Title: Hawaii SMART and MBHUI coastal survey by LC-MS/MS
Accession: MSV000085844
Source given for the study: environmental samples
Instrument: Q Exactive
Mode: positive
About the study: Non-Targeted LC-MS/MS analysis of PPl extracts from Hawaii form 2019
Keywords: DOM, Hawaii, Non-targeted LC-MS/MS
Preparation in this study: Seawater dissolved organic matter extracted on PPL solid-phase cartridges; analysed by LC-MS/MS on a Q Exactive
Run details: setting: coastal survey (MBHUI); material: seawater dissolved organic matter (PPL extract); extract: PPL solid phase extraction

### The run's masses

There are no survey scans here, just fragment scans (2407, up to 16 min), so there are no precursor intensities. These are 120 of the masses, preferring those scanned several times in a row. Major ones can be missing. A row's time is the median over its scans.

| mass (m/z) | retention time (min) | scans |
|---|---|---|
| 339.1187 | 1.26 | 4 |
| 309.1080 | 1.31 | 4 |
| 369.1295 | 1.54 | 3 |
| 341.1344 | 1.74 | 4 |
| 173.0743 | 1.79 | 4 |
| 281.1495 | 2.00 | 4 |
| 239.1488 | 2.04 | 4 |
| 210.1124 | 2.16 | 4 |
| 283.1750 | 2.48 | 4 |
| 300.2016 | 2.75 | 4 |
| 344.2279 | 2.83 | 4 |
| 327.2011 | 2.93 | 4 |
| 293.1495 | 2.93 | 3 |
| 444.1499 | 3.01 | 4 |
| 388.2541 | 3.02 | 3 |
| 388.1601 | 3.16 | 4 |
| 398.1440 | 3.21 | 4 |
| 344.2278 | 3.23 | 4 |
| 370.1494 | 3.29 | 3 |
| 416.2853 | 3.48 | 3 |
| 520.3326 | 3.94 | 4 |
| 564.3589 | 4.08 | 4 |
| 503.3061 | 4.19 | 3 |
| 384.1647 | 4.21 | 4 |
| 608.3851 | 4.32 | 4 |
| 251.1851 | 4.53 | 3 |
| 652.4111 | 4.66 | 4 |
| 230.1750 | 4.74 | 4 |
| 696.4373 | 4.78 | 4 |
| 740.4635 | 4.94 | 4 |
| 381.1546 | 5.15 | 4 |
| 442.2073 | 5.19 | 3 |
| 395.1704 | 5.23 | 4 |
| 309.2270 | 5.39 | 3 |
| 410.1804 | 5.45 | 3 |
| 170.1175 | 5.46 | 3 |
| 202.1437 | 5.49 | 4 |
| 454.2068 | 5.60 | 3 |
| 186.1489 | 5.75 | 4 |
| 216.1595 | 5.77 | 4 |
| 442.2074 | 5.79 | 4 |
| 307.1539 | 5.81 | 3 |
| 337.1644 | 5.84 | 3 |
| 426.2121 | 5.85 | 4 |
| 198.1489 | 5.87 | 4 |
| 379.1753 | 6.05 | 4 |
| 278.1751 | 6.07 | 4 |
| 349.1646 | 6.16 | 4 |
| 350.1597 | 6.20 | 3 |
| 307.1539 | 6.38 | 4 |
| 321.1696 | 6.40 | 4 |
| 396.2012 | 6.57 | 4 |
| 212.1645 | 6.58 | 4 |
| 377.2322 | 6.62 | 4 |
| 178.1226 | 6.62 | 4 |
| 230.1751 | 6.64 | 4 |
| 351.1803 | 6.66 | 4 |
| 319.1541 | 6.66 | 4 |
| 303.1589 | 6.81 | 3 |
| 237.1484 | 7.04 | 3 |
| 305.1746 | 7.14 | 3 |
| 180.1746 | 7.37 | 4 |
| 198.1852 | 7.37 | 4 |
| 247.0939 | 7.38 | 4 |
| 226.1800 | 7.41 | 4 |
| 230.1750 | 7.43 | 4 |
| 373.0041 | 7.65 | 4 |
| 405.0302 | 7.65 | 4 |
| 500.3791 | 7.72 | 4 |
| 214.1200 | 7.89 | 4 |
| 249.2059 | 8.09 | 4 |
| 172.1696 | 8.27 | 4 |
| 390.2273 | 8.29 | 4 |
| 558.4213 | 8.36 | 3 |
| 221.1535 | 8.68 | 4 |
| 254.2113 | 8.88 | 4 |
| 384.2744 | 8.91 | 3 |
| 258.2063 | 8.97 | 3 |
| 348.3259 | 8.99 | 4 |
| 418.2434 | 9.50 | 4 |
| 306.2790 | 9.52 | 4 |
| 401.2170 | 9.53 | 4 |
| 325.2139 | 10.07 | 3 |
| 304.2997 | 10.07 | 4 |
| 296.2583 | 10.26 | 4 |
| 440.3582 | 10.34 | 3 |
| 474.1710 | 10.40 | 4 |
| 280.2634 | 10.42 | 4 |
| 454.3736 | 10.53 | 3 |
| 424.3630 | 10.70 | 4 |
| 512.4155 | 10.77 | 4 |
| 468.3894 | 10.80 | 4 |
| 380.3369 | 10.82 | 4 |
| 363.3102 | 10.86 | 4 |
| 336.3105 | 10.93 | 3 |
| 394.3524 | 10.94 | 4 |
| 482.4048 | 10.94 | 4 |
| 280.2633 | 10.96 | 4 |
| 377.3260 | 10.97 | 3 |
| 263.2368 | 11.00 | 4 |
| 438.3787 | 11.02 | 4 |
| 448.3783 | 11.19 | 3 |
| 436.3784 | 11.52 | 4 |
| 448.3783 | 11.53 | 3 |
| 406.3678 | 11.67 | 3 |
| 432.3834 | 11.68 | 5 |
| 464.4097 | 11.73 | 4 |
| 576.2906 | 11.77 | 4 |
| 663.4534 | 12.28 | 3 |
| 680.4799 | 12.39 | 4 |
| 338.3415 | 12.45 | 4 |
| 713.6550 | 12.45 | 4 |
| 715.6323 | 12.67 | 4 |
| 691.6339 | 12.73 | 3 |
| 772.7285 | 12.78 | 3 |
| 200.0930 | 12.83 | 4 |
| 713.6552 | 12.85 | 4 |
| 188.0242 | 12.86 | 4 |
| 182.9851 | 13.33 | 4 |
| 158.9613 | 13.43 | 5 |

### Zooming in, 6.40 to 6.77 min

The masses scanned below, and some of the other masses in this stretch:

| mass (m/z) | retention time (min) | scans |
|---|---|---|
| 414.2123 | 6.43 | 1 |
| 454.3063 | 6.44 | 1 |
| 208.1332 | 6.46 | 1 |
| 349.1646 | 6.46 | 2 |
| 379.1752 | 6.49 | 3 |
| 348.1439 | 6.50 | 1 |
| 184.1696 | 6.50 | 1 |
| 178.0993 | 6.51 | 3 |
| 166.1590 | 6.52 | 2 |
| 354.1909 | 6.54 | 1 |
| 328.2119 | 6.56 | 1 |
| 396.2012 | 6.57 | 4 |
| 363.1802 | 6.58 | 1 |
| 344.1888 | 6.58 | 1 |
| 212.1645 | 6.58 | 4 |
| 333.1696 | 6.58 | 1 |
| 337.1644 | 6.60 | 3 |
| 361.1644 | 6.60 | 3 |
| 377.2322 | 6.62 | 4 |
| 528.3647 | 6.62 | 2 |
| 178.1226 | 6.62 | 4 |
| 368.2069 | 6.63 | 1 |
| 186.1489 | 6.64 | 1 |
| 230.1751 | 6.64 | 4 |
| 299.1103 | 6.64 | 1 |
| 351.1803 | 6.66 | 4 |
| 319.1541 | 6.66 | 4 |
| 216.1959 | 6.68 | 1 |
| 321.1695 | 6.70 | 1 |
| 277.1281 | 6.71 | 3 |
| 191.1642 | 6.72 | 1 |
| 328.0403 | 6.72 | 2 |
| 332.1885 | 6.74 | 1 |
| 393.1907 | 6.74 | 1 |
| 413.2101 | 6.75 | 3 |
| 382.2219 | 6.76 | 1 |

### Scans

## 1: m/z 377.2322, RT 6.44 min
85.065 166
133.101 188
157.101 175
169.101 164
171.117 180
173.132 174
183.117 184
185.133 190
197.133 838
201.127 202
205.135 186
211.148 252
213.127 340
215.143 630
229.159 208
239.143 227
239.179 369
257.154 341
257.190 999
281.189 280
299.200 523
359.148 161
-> C22H33O5+; most likely C22H32O5 as [M+H]+. No structure assigned.
Peak assignments:
- m/z 257.190 C18H25O+ (C4H8O4 lost)
- m/z 257.154 C17H21O2+ (C5H12O3 lost)
- m/z 239.179 C18H23+ (C4H10O5 lost)
- m/z 229.159 C16H21O+ (C6H12O4 lost)
- m/z 215.143 C15H19O+ (C7H14O4 lost)
- m/z 213.127 C15H17O+ (C7H16O4 lost)
- m/z 211.148 C16H19+ (C6H14O5 lost)
- m/z 201.127 C14H17O+ (C8H16O4 lost)
- m/z 197.133 C15H17+ (C7H16O5 lost)
- m/z 185.133 C14H17+ (C8H16O5 lost)
- m/z 183.117 C14H15+ (C8H18O5 lost)
- m/z 173.132 C13H17+
- m/z 171.117 C13H15+
- m/z 169.101 C13H13+
- m/z 157.101 C12H13+
- m/z 133.101 C10H13+
- m/z 85.065 C5H9O+

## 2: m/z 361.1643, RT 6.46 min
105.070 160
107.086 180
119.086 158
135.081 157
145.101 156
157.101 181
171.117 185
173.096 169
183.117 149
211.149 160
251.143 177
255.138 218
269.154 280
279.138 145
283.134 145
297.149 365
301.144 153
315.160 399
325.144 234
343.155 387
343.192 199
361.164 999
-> The ion is C20H25O6+.
Peak assignments:
- m/z 361.164 C20H25O6+ (precursor)
- m/z 343.155 C20H23O5+ (H2O lost)
- m/z 325.144 C20H21O4+ (2 H2O lost)
- m/z 315.160 C19H23O4+ (CH2O2 lost)
- m/z 301.144 C18H21O4+ (C2H4O2 lost)
- m/z 297.149 C19H21O3+ (CH2O2 + H2O lost)
- m/z 283.134 C18H19O3+ (C2H6O3 lost)
- m/z 279.138 C19H19O2+
- m/z 269.154 C18H21O2+ (C2H4O4 lost)
- m/z 251.143 C18H19O+ (C2H6O5 lost)
- m/z 211.149 C16H19+ (C4H6O6 lost)
- m/z 183.117 C14H15+ (C6H10O6 lost)
- m/z 173.096 C12H13O+ (C8H12O5 lost)
- m/z 171.117 C13H15+ (C7H10O6 lost)
- m/z 157.101 C12H13+
- m/z 145.101 C11H13+
- m/z 135.081 C9H11O+
- m/z 119.086 C9H11+
- m/z 107.086 C8H11+
- m/z 105.070 C8H9+

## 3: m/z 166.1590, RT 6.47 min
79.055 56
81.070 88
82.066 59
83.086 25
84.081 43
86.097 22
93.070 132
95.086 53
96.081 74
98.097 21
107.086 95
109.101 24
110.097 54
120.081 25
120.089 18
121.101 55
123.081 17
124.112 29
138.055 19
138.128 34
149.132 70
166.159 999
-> The ion is C11H20N+. Possibly formed in the source.
Peak assignments:
- m/z 166.159 C11H20N+ (precursor)
- m/z 149.132 C11H17+ (NH3 lost)
- m/z 138.128 C9H16N+ (C2H4 lost)
- m/z 124.112 C8H14N+ (C3H6 lost)
- m/z 121.101 C9H13+ (C2H7N lost)
- m/z 110.097 C7H12N+ (C4H8 lost)
- m/z 109.101 C8H13+ (C3H7N lost)
- m/z 107.086 C8H11+ (C3H9N lost)
- m/z 98.097 C6H12N+ (C5H8 lost)
- m/z 96.081 C6H10N+ (C5H10 lost)
- m/z 95.086 C7H11+ (C4H9N lost)
- m/z 93.070 C7H9+ (C4H11N lost)
- m/z 86.097 C5H12N+ (C6H8 lost)
- m/z 84.081 C5H10N+ (C6H10 lost)
- m/z 83.086 C6H11+ (C5H9N lost)
- m/z 82.066 C5H8N+ (C6H12 lost)
- m/z 81.070 C6H9+ (C5H11N lost)
- m/z 79.055 C6H7+ (C5H13N lost)

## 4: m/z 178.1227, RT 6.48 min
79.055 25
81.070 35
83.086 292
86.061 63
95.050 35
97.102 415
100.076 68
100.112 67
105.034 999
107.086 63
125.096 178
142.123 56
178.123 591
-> The ion is C11H16NO+.
Peak assignments:
- m/z 178.123 C11H16NO+ (precursor)
- m/z 125.096 C8H13O+ (C3H3N lost)
- m/z 107.086 C8H11+ (C3H5NO lost)
- m/z 105.034 C7H5O+ (C4H11N lost)
- m/z 100.076 C5H10NO+ (C6H6 lost)
- m/z 97.102 C7H13+ (C4H3NO lost)
- m/z 86.061 C4H8NO+ (C7H8 lost)
- m/z 83.086 C6H11+ (C5H5NO lost)

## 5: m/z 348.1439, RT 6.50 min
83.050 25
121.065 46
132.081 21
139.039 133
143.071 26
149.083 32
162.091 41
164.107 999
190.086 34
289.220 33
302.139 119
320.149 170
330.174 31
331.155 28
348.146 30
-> The ion is C18H22NO6+.
Peak assignments:
- m/z 348.146 C18H22NO6+ (precursor)
- m/z 320.149 C17H22NO5+ (CO lost)
- m/z 302.139 C17H20NO4+ (CH2O2 lost)
- m/z 164.107 C10H14NO+ (C8H8O5 lost)
- m/z 162.091 C10H12NO+ (C8H10O5 lost)
- m/z 139.039 C7H7O3+
- m/z 121.065 C8H9O+

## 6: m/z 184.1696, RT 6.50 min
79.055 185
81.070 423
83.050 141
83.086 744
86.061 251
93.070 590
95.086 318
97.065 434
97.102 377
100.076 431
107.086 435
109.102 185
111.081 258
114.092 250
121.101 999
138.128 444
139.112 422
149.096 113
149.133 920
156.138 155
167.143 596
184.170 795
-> The ion is C11H22NO+.
Peak assignments:
- m/z 184.170 C11H22NO+ (precursor)
- m/z 167.143 C11H19O+ (NH3 lost)
- m/z 156.138 C9H18NO+ (C2H4 lost)
- m/z 149.133 C11H17+ (H2O + NH3 lost)
- m/z 139.112 C9H15O+ (C2H7N lost)
- m/z 138.128 C9H16N+ (C2H6O lost)
- m/z 121.101 C9H13+
- m/z 114.092 C6H12NO+ (C5H10 lost)
- m/z 111.081 C7H11O+ (C4H11N lost)
- m/z 109.102 C8H13+ (C3H9NO lost)
- m/z 107.086 C8H11+
- m/z 100.076 C5H10NO+ (C6H12 lost)
- m/z 97.102 C7H13+ (C4H9NO lost)
- m/z 97.065 C6H9O+ (C5H13N lost)
- m/z 95.086 C7H11+ (C4H11NO lost)
- m/z 93.070 C7H9+
- m/z 86.061 C4H8NO+ (C7H14 lost)
- m/z 83.086 C6H11+ (C5H11NO lost)
- m/z 83.050 C5H7O+ (C6H15N lost)
- m/z 81.070 C6H9+ (C5H13NO lost)
- m/z 79.055 C6H7+
Possible structures for C11H23NO2 [M+H-H2O]+ (probability):
- 3-hydroxyundecanamide, CCCCCCCCC(O)CC(N)=O (5%)
- something else (95%)

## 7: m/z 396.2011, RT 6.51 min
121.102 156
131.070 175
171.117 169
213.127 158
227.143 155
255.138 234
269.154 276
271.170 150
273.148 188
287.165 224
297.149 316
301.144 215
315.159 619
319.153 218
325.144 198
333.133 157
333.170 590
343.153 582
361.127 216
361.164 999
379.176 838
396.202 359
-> C20H30NO7+; most likely C20H26O7 as [M+NH4]+. No structure assigned.
Peak assignments:
- m/z 396.202 C20H30NO7+ (precursor)
- m/z 379.176 C20H27O7+ (NH3 lost)
- m/z 333.170 C19H25O5+ (CH5NO2 lost)
- m/z 325.144 C20H21O4+
- m/z 315.159 C19H23O4+
- m/z 301.144 C18H21O4+
- m/z 297.149 C19H21O3+
- m/z 287.165 C18H23O3+ (C2H7NO4 lost)
- m/z 271.170 C18H23O2+ (C2H7NO5 lost)
- m/z 269.154 C18H21O2+
- m/z 255.138 C17H19O2+
- m/z 227.143 C16H19O+ (C4H11NO6 lost)
- m/z 213.127 C15H17O+ (C5H13NO6 lost)
- m/z 171.117 C13H15+
- m/z 131.070 C6H11O3+
- m/z 121.102 C9H13+

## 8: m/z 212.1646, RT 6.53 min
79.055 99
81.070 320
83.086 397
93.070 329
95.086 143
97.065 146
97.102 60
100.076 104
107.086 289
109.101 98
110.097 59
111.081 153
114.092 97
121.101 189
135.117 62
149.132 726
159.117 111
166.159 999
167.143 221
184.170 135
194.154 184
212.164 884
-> The ion is C12H22NO2+.
Peak assignments:
- m/z 212.164 C12H22NO2+ (precursor)
- m/z 194.154 C12H20NO+ (H2O lost)
- m/z 184.170 C11H22NO+ (CO lost)
- m/z 167.143 C11H19O+ (CH3NO lost)
- m/z 166.159 C11H20N+ (CH2O2 lost)
- m/z 159.117 C12H15+ (2 H2O + NH3 lost)
- m/z 149.132 C11H17+ (CH5NO2 lost)
- m/z 135.117 C10H15+ (C2H7NO2 lost)
- m/z 121.101 C9H13+ (C3H9NO2 lost)
- m/z 114.092 C6H12NO+ (C6H10O lost)
- m/z 111.081 C7H11O+ (C5H11NO lost)
- m/z 110.097 C7H12N+ (C5H10O2 lost)
- m/z 109.101 C8H13+ (C4H9NO2 lost)
- m/z 107.086 C8H11+ (C4H11NO2 lost)
- m/z 100.076 C5H10NO+ (C7H12O lost)
- m/z 97.102 C7H13+ (C5H9NO2 lost)
- m/z 97.065 C6H9O+ (C6H13NO lost)
- m/z 95.086 C7H11+ (C5H11NO2 lost)
- m/z 93.070 C7H9+ (C5H13NO2 lost)
- m/z 83.086 C6H11+ (C6H11NO2 lost)
- m/z 81.070 C6H9+ (C6H13NO2 lost)
- m/z 79.055 C6H7+ (C6H15NO2 lost)
Possible structures (probability):
- azacyclotridecane-2,13-dione, O=C1CCCCCCCCCCC(=O)N1 as [M+H]+ (16%)
- 12-amino-12-oxododecanoic acid, NC(=O)CCCCCCCCCCC(=O)O as [M+H-H2O]+ (in silico) (9%)
- something else (75%)

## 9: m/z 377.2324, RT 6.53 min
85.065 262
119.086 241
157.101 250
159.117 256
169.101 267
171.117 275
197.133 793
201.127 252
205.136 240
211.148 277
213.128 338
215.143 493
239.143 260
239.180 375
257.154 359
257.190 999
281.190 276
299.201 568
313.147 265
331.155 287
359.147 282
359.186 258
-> Tentative composition C22H33O5+.
Peak assignments:
- m/z 299.201 C20H27O2+ (C2H6O3 lost)
- m/z 281.190 C20H25O+
- m/z 257.190 C18H25O+ (C4H8O4 lost)
- m/z 257.154 C17H21O2+ (C5H12O3 lost)
- m/z 239.180 C18H23+ (C4H10O5 lost)
- m/z 215.143 C15H19O+ (C7H14O4 lost)
- m/z 213.128 C15H17O+ (C7H16O4 lost)
- m/z 211.148 C16H19+ (C6H14O5 lost)
- m/z 201.127 C14H17O+ (C8H16O4 lost)
- m/z 197.133 C15H17+ (C7H16O5 lost)
- m/z 171.117 C13H15+
- m/z 169.101 C13H13+
- m/z 159.117 C12H15+
- m/z 157.101 C12H13+
- m/z 119.086 C9H11+
- m/z 85.065 C5H9O+

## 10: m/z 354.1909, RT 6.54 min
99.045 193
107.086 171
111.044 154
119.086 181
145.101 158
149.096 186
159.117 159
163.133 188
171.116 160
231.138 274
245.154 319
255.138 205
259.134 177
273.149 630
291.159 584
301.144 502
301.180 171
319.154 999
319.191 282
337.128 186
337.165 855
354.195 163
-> C18H28NO6+; most likely C18H24O6 as [M+NH4]+. No structure assigned.
Peak assignments:
- m/z 354.195 C18H28NO6+ (precursor)
- m/z 337.165 C18H25O6+ (NH3 lost)
- m/z 319.154 C18H23O5+ (H2O + NH3 lost)
- m/z 301.144 C18H21O4+ (2 H2O + NH3 lost)
- m/z 273.149 C17H21O3+
- m/z 259.134 C16H19O3+
- m/z 255.138 C17H19O2+
- m/z 245.154 C16H21O2+ (C2H7NO4 lost)
- m/z 231.138 C15H19O2+ (C3H9NO4 lost)
- m/z 171.116 C13H15+ (C5H13NO6 lost)
- m/z 163.133 C8H19O3+ (C10H9NO3 lost)
- m/z 159.117 C12H15+ (C6H13NO6 lost)
- m/z 149.096 C10H13O+
- m/z 145.101 C11H13+
- m/z 119.086 C9H11+
- m/z 111.044 C6H7O2+
- m/z 107.086 C8H11+
- m/z 99.045 C5H7O2+

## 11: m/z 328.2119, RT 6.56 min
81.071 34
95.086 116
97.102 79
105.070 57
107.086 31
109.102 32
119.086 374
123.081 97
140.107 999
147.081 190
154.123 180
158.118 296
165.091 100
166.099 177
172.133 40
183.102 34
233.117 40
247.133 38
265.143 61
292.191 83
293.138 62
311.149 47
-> The ion is C17H30NO5+.
Peak assignments:
- m/z 292.191 C17H26NO3+ (2 H2O lost)
- m/z 265.143 C15H21O4+
- m/z 233.117 C14H17O3+
- m/z 172.133 C9H18NO2+ (C8H12O3 lost)
- m/z 166.099 C10H14O2+•
- m/z 165.091 C10H13O2+ (C7H17NO3 lost)
- m/z 158.118 C8H16NO2+ (C9H14O3 lost)
- m/z 154.123 C9H16NO+ (C8H14O4 lost)
- m/z 147.081 C10H11O+
- m/z 140.107 C8H14NO+ (C9H16O4 lost)
- m/z 123.081 C8H11O+
- m/z 119.086 C9H11+
- m/z 105.070 C8H9+
- m/z 97.102 C7H13+
- m/z 95.086 C7H11+

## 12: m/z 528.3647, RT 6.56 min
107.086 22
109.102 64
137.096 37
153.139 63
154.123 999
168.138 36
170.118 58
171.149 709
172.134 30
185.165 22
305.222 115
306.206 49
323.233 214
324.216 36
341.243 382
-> Low-mass fragments fit 171.149 C9H19N2O+, 170.118 C9H16NO2+, 154.123 C9H16NO+, 153.139 C9H17N2+, 109.102 C8H13+.

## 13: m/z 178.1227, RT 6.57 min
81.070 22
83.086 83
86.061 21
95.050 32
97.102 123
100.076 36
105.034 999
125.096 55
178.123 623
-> The ion is C11H16NO+.
Peak assignments:
- m/z 178.123 C11H16NO+ (precursor)
- m/z 125.096 C8H13O+ (C3H3N lost)
- m/z 105.034 C7H5O+ (C4H11N lost)
- m/z 97.102 C7H13+ (C4H3NO lost)
- m/z 83.086 C6H11+ (C5H5NO lost)

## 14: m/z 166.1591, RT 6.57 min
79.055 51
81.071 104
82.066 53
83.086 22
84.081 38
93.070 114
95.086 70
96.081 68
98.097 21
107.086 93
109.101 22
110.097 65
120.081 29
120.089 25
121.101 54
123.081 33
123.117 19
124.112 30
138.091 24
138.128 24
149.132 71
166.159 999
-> The ion is C11H20N+. Possibly formed in the source.
Peak assignments:
- m/z 166.159 C11H20N+ (precursor)
- m/z 149.132 C11H17+ (NH3 lost)
- m/z 138.128 C9H16N+ (C2H4 lost)
- m/z 124.112 C8H14N+ (C3H6 lost)
- m/z 123.117 C9H15+ (C2H5N lost)
- m/z 121.101 C9H13+ (C2H7N lost)
- m/z 110.097 C7H12N+ (C4H8 lost)
- m/z 109.101 C8H13+ (C3H7N lost)
- m/z 107.086 C8H11+ (C3H9N lost)
- m/z 98.097 C6H12N+ (C5H8 lost)
- m/z 96.081 C6H10N+ (C5H10 lost)
- m/z 95.086 C7H11+ (C4H9N lost)
- m/z 93.070 C7H9+ (C4H11N lost)
- m/z 84.081 C5H10N+ (C6H10 lost)
- m/z 83.086 C6H11+ (C5H9N lost)
- m/z 82.066 C5H8N+ (C6H12 lost)
- m/z 81.071 C6H9+ (C5H11N lost)
- m/z 79.055 C6H7+ (C5H13N lost)

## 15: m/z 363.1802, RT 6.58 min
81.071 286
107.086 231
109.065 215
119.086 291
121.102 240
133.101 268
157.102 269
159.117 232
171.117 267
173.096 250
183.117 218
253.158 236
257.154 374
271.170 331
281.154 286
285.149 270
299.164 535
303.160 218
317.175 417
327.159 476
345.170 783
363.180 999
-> C20H27O6+; most likely C20H26O6 as [M+H]+. No structure assigned.
Peak assignments:
- m/z 363.180 C20H27O6+ (precursor)
- m/z 345.170 C20H25O5+ (H2O lost)
- m/z 327.159 C20H23O4+ (2 H2O lost)
- m/z 317.175 C19H25O4+ (CH2O2 lost)
- m/z 303.160 C18H23O4+ (C2H4O2 lost)
- m/z 299.164 C19H23O3+ (CH2O2 + H2O lost)
- m/z 285.149 C18H21O3+ (C2H6O3 lost)
- m/z 281.154 C19H21O2+
- m/z 271.170 C18H23O2+ (C2H4O4 lost)
- m/z 257.154 C17H21O2+ (C3H6O4 lost)
- m/z 183.117 C14H15+ (C6H12O6 lost)
- m/z 173.096 C12H13O+ (C8H14O5 lost)
- m/z 171.117 C13H15+ (C7H12O6 lost)
- m/z 159.117 C12H15+
- m/z 157.102 C12H13+
- m/z 133.101 C10H13+
- m/z 121.102 C9H13+
- m/z 119.086 C9H11+
- m/z 109.065 C7H9O+
- m/z 107.086 C8H11+
- m/z 81.071 C6H9+

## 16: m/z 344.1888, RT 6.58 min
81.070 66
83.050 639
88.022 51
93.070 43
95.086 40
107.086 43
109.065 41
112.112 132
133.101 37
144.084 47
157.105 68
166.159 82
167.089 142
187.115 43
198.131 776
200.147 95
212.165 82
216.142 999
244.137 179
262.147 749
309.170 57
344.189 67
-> C17H30NO4S+; most likely C17H29NO4S as [M+H]+. No structure assigned.
Peak assignments:
- m/z 344.189 C17H30NO4S+ (precursor)
- m/z 262.147 C12H24NO3S+ (C5H6O lost)
- m/z 244.137 C12H22NO2S+ (C5H8O2 lost)
- m/z 216.142 C11H22NOS+ (C6H8O3 lost)
- m/z 212.165 C12H22NO2+ (C5H8O2S lost)
- m/z 200.147 C11H22NS+ (C6H8O4 lost)
- m/z 198.131 C11H20NS+ (C6H10O4 lost)
- m/z 167.089 C10H15S+ (C7H15NO4 lost)
- m/z 166.159 C11H20N+ (C6H10O4S lost)
- m/z 157.105 C9H17S+ (C8H13NO4 lost)
- m/z 144.084 C7H14NS+
- m/z 112.112 C7H14N+
- m/z 109.065 C7H9O+
- m/z 107.086 C8H11+
- m/z 93.070 C7H9+
- m/z 88.022 C3H6NS+
- m/z 83.050 C5H7O+
- m/z 81.070 C6H9+

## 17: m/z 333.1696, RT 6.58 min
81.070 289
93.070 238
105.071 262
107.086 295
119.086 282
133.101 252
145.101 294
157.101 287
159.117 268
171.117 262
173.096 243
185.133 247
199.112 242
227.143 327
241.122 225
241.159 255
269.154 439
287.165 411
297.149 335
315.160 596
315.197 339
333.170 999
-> The ion is C19H25O5+.
Peak assignments:
- m/z 333.170 C19H25O5+ (precursor)
- m/z 315.160 C19H23O4+ (H2O lost)
- m/z 297.149 C19H21O3+ (2 H2O lost)
- m/z 287.165 C18H23O3+ (CH2O2 lost)
- m/z 269.154 C18H21O2+ (CH2O2 + H2O lost)
- m/z 241.159 C17H21O+ (C2H4O4 lost)
- m/z 241.122 C16H17O2+ (C3H8O3 lost)
- m/z 227.143 C16H19O+ (C3H6O4 lost)
- m/z 199.112 C14H15O+ (C5H10O4 lost)
- m/z 185.133 C14H17+ (C5H8O5 lost)
- m/z 173.096 C12H13O+ (C7H12O4 lost)
- m/z 171.117 C13H15+ (C6H10O5 lost)
- m/z 159.117 C12H15+ (C7H10O5 lost)
- m/z 157.101 C12H13+ (C7H12O5 lost)
- m/z 145.101 C11H13+ (C8H12O5 lost)
- m/z 133.101 C10H13+
- m/z 119.086 C9H11+
- m/z 107.086 C8H11+
- m/z 105.071 C8H9+
- m/z 93.070 C7H9+
- m/z 81.070 C6H9+

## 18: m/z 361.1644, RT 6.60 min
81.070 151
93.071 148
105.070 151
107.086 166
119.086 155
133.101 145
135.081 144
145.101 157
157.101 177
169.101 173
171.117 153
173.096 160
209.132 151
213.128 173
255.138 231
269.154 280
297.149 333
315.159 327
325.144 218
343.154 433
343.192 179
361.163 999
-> Appears at about the same time as scan 7, and the two masses fit one molecule, C20H26O7, as [M+NH4]+ there and [M+H-H2O]+ here. Without that clue: Mass differences fit H2O to 343.154, 2 H2O to 325.144, CH2O2 to 315.159, CH2O2 + H2O to 297.149. Low-mass fragments fit 173.096 C12H13O+, 171.117 C13H15+, 157.101 C12H13+, 145.101 C11H13+, 135.081 C9H11O+, 119.086 C9H11+, 107.086 C8H11+, 105.070 C8H9+, 93.071 C7H9+, 81.070 C6H9+.

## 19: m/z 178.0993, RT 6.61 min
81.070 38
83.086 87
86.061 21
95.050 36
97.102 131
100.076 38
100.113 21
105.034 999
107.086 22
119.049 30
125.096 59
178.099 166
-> [M+H]+ of C8H16ClNO; best candidate, uncertain: 8-chlorooctanamide, NC(=O)CCCCCCCCl.
Peak assignments:
- m/z 178.099 C8H17ClNO+ (precursor)
- m/z 97.102 C7H13+ (CH4ClNO lost)
- m/z 83.086 C6H11+ (C2H6ClNO lost)
Possible structures for C8H16ClNO [M+H]+ (probability):
- 8-chlorooctanamide, NC(=O)CCCCCCCCl (57%)
- something else (43%)

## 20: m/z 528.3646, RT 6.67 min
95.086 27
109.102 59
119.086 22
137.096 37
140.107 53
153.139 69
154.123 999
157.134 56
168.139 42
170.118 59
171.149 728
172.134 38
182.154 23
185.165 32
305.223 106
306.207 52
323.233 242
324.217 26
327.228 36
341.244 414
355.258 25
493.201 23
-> Low-mass fragments fit 171.149 C9H19N2O+, 170.118 C9H16NO2+, 157.134 C8H17N2O+, 154.123 C9H16NO+, 153.139 C9H17N2+, 140.107 C8H14NO+, 109.102 C8H13+.

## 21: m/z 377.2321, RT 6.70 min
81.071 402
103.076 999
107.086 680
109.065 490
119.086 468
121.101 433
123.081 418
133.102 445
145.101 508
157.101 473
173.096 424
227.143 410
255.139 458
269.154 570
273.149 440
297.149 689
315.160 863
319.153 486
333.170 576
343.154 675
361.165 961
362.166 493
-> C22H33O5+; most likely C22H32O5 as [M+H]+. No structure assigned.
Peak assignments:
- m/z 333.170 C19H25O5+ (C3H8 lost)
- m/z 315.160 C19H23O4+
- m/z 297.149 C19H21O3+
- m/z 273.149 C17H21O3+ (C5H12O2 lost)
- m/z 227.143 C16H19O+ (C6H14O4 lost)
- m/z 173.096 C12H13O+
- m/z 157.101 C12H13+
- m/z 145.101 C11H13+
- m/z 133.102 C10H13+
- m/z 123.081 C8H11O+
- m/z 121.101 C9H13+
- m/z 119.086 C9H11+
- m/z 109.065 C7H9O+
- m/z 107.086 C8H11+
- m/z 103.076 C5H11O2+
- m/z 81.071 C6H9+

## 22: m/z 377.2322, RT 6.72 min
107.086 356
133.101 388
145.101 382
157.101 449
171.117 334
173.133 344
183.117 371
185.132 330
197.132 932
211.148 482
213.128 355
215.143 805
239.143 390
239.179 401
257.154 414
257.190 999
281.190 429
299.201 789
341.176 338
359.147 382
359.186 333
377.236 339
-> C22H33O5+; most likely C22H32O5 as [M+H]+. No structure assigned.
Peak assignments:
- m/z 377.236 C22H33O5+ (precursor)
- m/z 299.201 C20H27O2+ (C2H6O3 lost)
- m/z 257.190 C18H25O+ (C4H8O4 lost)
- m/z 257.154 C17H21O2+ (C5H12O3 lost)
- m/z 239.179 C18H23+ (C4H10O5 lost)
- m/z 215.143 C15H19O+ (C7H14O4 lost)
- m/z 213.128 C15H17O+ (C7H16O4 lost)
- m/z 211.148 C16H19+ (C6H14O5 lost)
- m/z 197.132 C15H17+ (C7H16O5 lost)
- m/z 183.117 C14H15+ (C8H18O5 lost)
- m/z 173.133 C13H17+
- m/z 171.117 C13H15+
- m/z 157.101 C12H13+
- m/z 145.101 C11H13+
- m/z 133.101 C10H13+
- m/z 107.086 C8H11+

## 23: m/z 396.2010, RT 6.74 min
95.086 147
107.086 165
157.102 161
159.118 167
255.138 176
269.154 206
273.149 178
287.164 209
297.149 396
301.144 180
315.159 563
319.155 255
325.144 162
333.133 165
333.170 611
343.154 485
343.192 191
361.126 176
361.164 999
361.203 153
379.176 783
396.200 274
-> C20H30NO7+; most likely C20H26O7 as [M+NH4]+. No structure assigned.
Peak assignments:
- m/z 396.200 C20H30NO7+ (precursor)
- m/z 379.176 C20H27O7+ (NH3 lost)
- m/z 333.170 C19H25O5+ (CH5NO2 lost)
- m/z 333.133 C18H21O6+
- m/z 325.144 C20H21O4+
- m/z 319.155 C18H23O5+ (C2H7NO2 lost)
- m/z 301.144 C18H21O4+
- m/z 297.149 C19H21O3+
- m/z 287.164 C18H23O3+ (C2H7NO4 lost)
- m/z 273.149 C17H21O3+ (C3H9NO4 lost)
- m/z 269.154 C18H21O2+
- m/z 255.138 C17H19O2+
- m/z 159.118 C12H15+
- m/z 157.102 C12H13+
- m/z 107.086 C8H11+
- m/z 95.086 C7H11+

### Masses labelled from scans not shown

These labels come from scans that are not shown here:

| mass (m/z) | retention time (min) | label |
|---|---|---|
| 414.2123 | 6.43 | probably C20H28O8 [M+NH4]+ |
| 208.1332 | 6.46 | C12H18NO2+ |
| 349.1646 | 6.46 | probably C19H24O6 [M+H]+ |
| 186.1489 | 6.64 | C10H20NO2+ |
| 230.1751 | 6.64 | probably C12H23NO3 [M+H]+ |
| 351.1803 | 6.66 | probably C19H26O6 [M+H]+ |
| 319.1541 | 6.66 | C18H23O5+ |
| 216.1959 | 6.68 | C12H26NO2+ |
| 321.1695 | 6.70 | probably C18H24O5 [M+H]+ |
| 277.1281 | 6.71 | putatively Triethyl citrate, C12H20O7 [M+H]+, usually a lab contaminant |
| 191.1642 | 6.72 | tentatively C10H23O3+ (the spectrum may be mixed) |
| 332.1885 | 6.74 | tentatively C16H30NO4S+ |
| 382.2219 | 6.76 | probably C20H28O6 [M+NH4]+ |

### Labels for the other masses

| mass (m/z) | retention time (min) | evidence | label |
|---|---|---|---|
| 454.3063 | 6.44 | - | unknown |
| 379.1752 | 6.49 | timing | probably [M+H]+ of the molecule that gives 396.2012 (C20H26O7) |
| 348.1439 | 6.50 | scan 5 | C18H22NO6+ |
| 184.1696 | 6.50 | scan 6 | C11H22NO+ |
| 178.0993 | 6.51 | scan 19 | tentatively 8-chlorooctanamide, C8H16ClNO [M+H]+ |
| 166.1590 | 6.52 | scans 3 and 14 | C11H20N+ |
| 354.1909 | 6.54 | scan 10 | probably C18H24O6 [M+NH4]+ |
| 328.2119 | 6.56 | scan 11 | C17H30NO5+ |
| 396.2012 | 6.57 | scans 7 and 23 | probably C20H26O7 [M+NH4]+ |
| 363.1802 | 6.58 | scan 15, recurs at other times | probably C20H26O6 [M+H]+ (perhaps background, or a peak's tail) |
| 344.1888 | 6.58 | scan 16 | probably C17H29NO4S [M+H]+ |
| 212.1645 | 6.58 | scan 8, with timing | probably [M+H-H2O]+ of the molecule that gives 230.1751 (C12H23NO3) |
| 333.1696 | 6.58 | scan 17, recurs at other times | C19H25O5+ (perhaps background, or a peak's tail) |
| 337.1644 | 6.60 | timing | probably [M+H]+ of the molecule that gives 354.1909 (C18H24O6) |
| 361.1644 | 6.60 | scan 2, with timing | probably [M+H-H2O]+ of the molecule that gives 396.2012 (C20H26O7) |
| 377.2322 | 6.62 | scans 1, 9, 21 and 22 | probably C22H32O5 [M+H]+ |
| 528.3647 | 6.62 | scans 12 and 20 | unknown |
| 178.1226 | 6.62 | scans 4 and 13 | C11H16NO+ |
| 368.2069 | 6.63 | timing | probably [M+NH4]+ of the molecule that gives 351.1803 (C19H26O6) |
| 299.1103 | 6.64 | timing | probably [M+Na]+ of the molecule that gives 277.1281 (putatively Triethyl citrate), usually a lab contaminant |
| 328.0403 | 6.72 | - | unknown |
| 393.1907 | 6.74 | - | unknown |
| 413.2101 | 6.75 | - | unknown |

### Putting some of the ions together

- At 6.54 min, 2 masses probably come from one molecule, C18H24O6: 354.1909 [M+NH4]+ and 337.1644 [M+H]+.
- At 6.57 min, 3 masses probably come from one molecule, C20H26O7: 396.2012 [M+NH4]+, 379.1752 [M+H]+ and 361.1644 [M+H-H2O]+.
- At 6.64 min, 2 masses probably come from one molecule, C12H23NO3: 230.1751 [M+H]+ and 212.1645 [M+H-H2O]+.
- At 6.66 min, 2 masses probably come from one molecule, C19H26O6: 351.1803 [M+H]+ and 368.2069 [M+NH4]+.
- At 6.71 min, 2 masses probably come from one molecule, putatively Triethyl citrate (C12H20O7), usually a lab contaminant: 277.1281 [M+H]+ and 299.1103 [M+Na]+.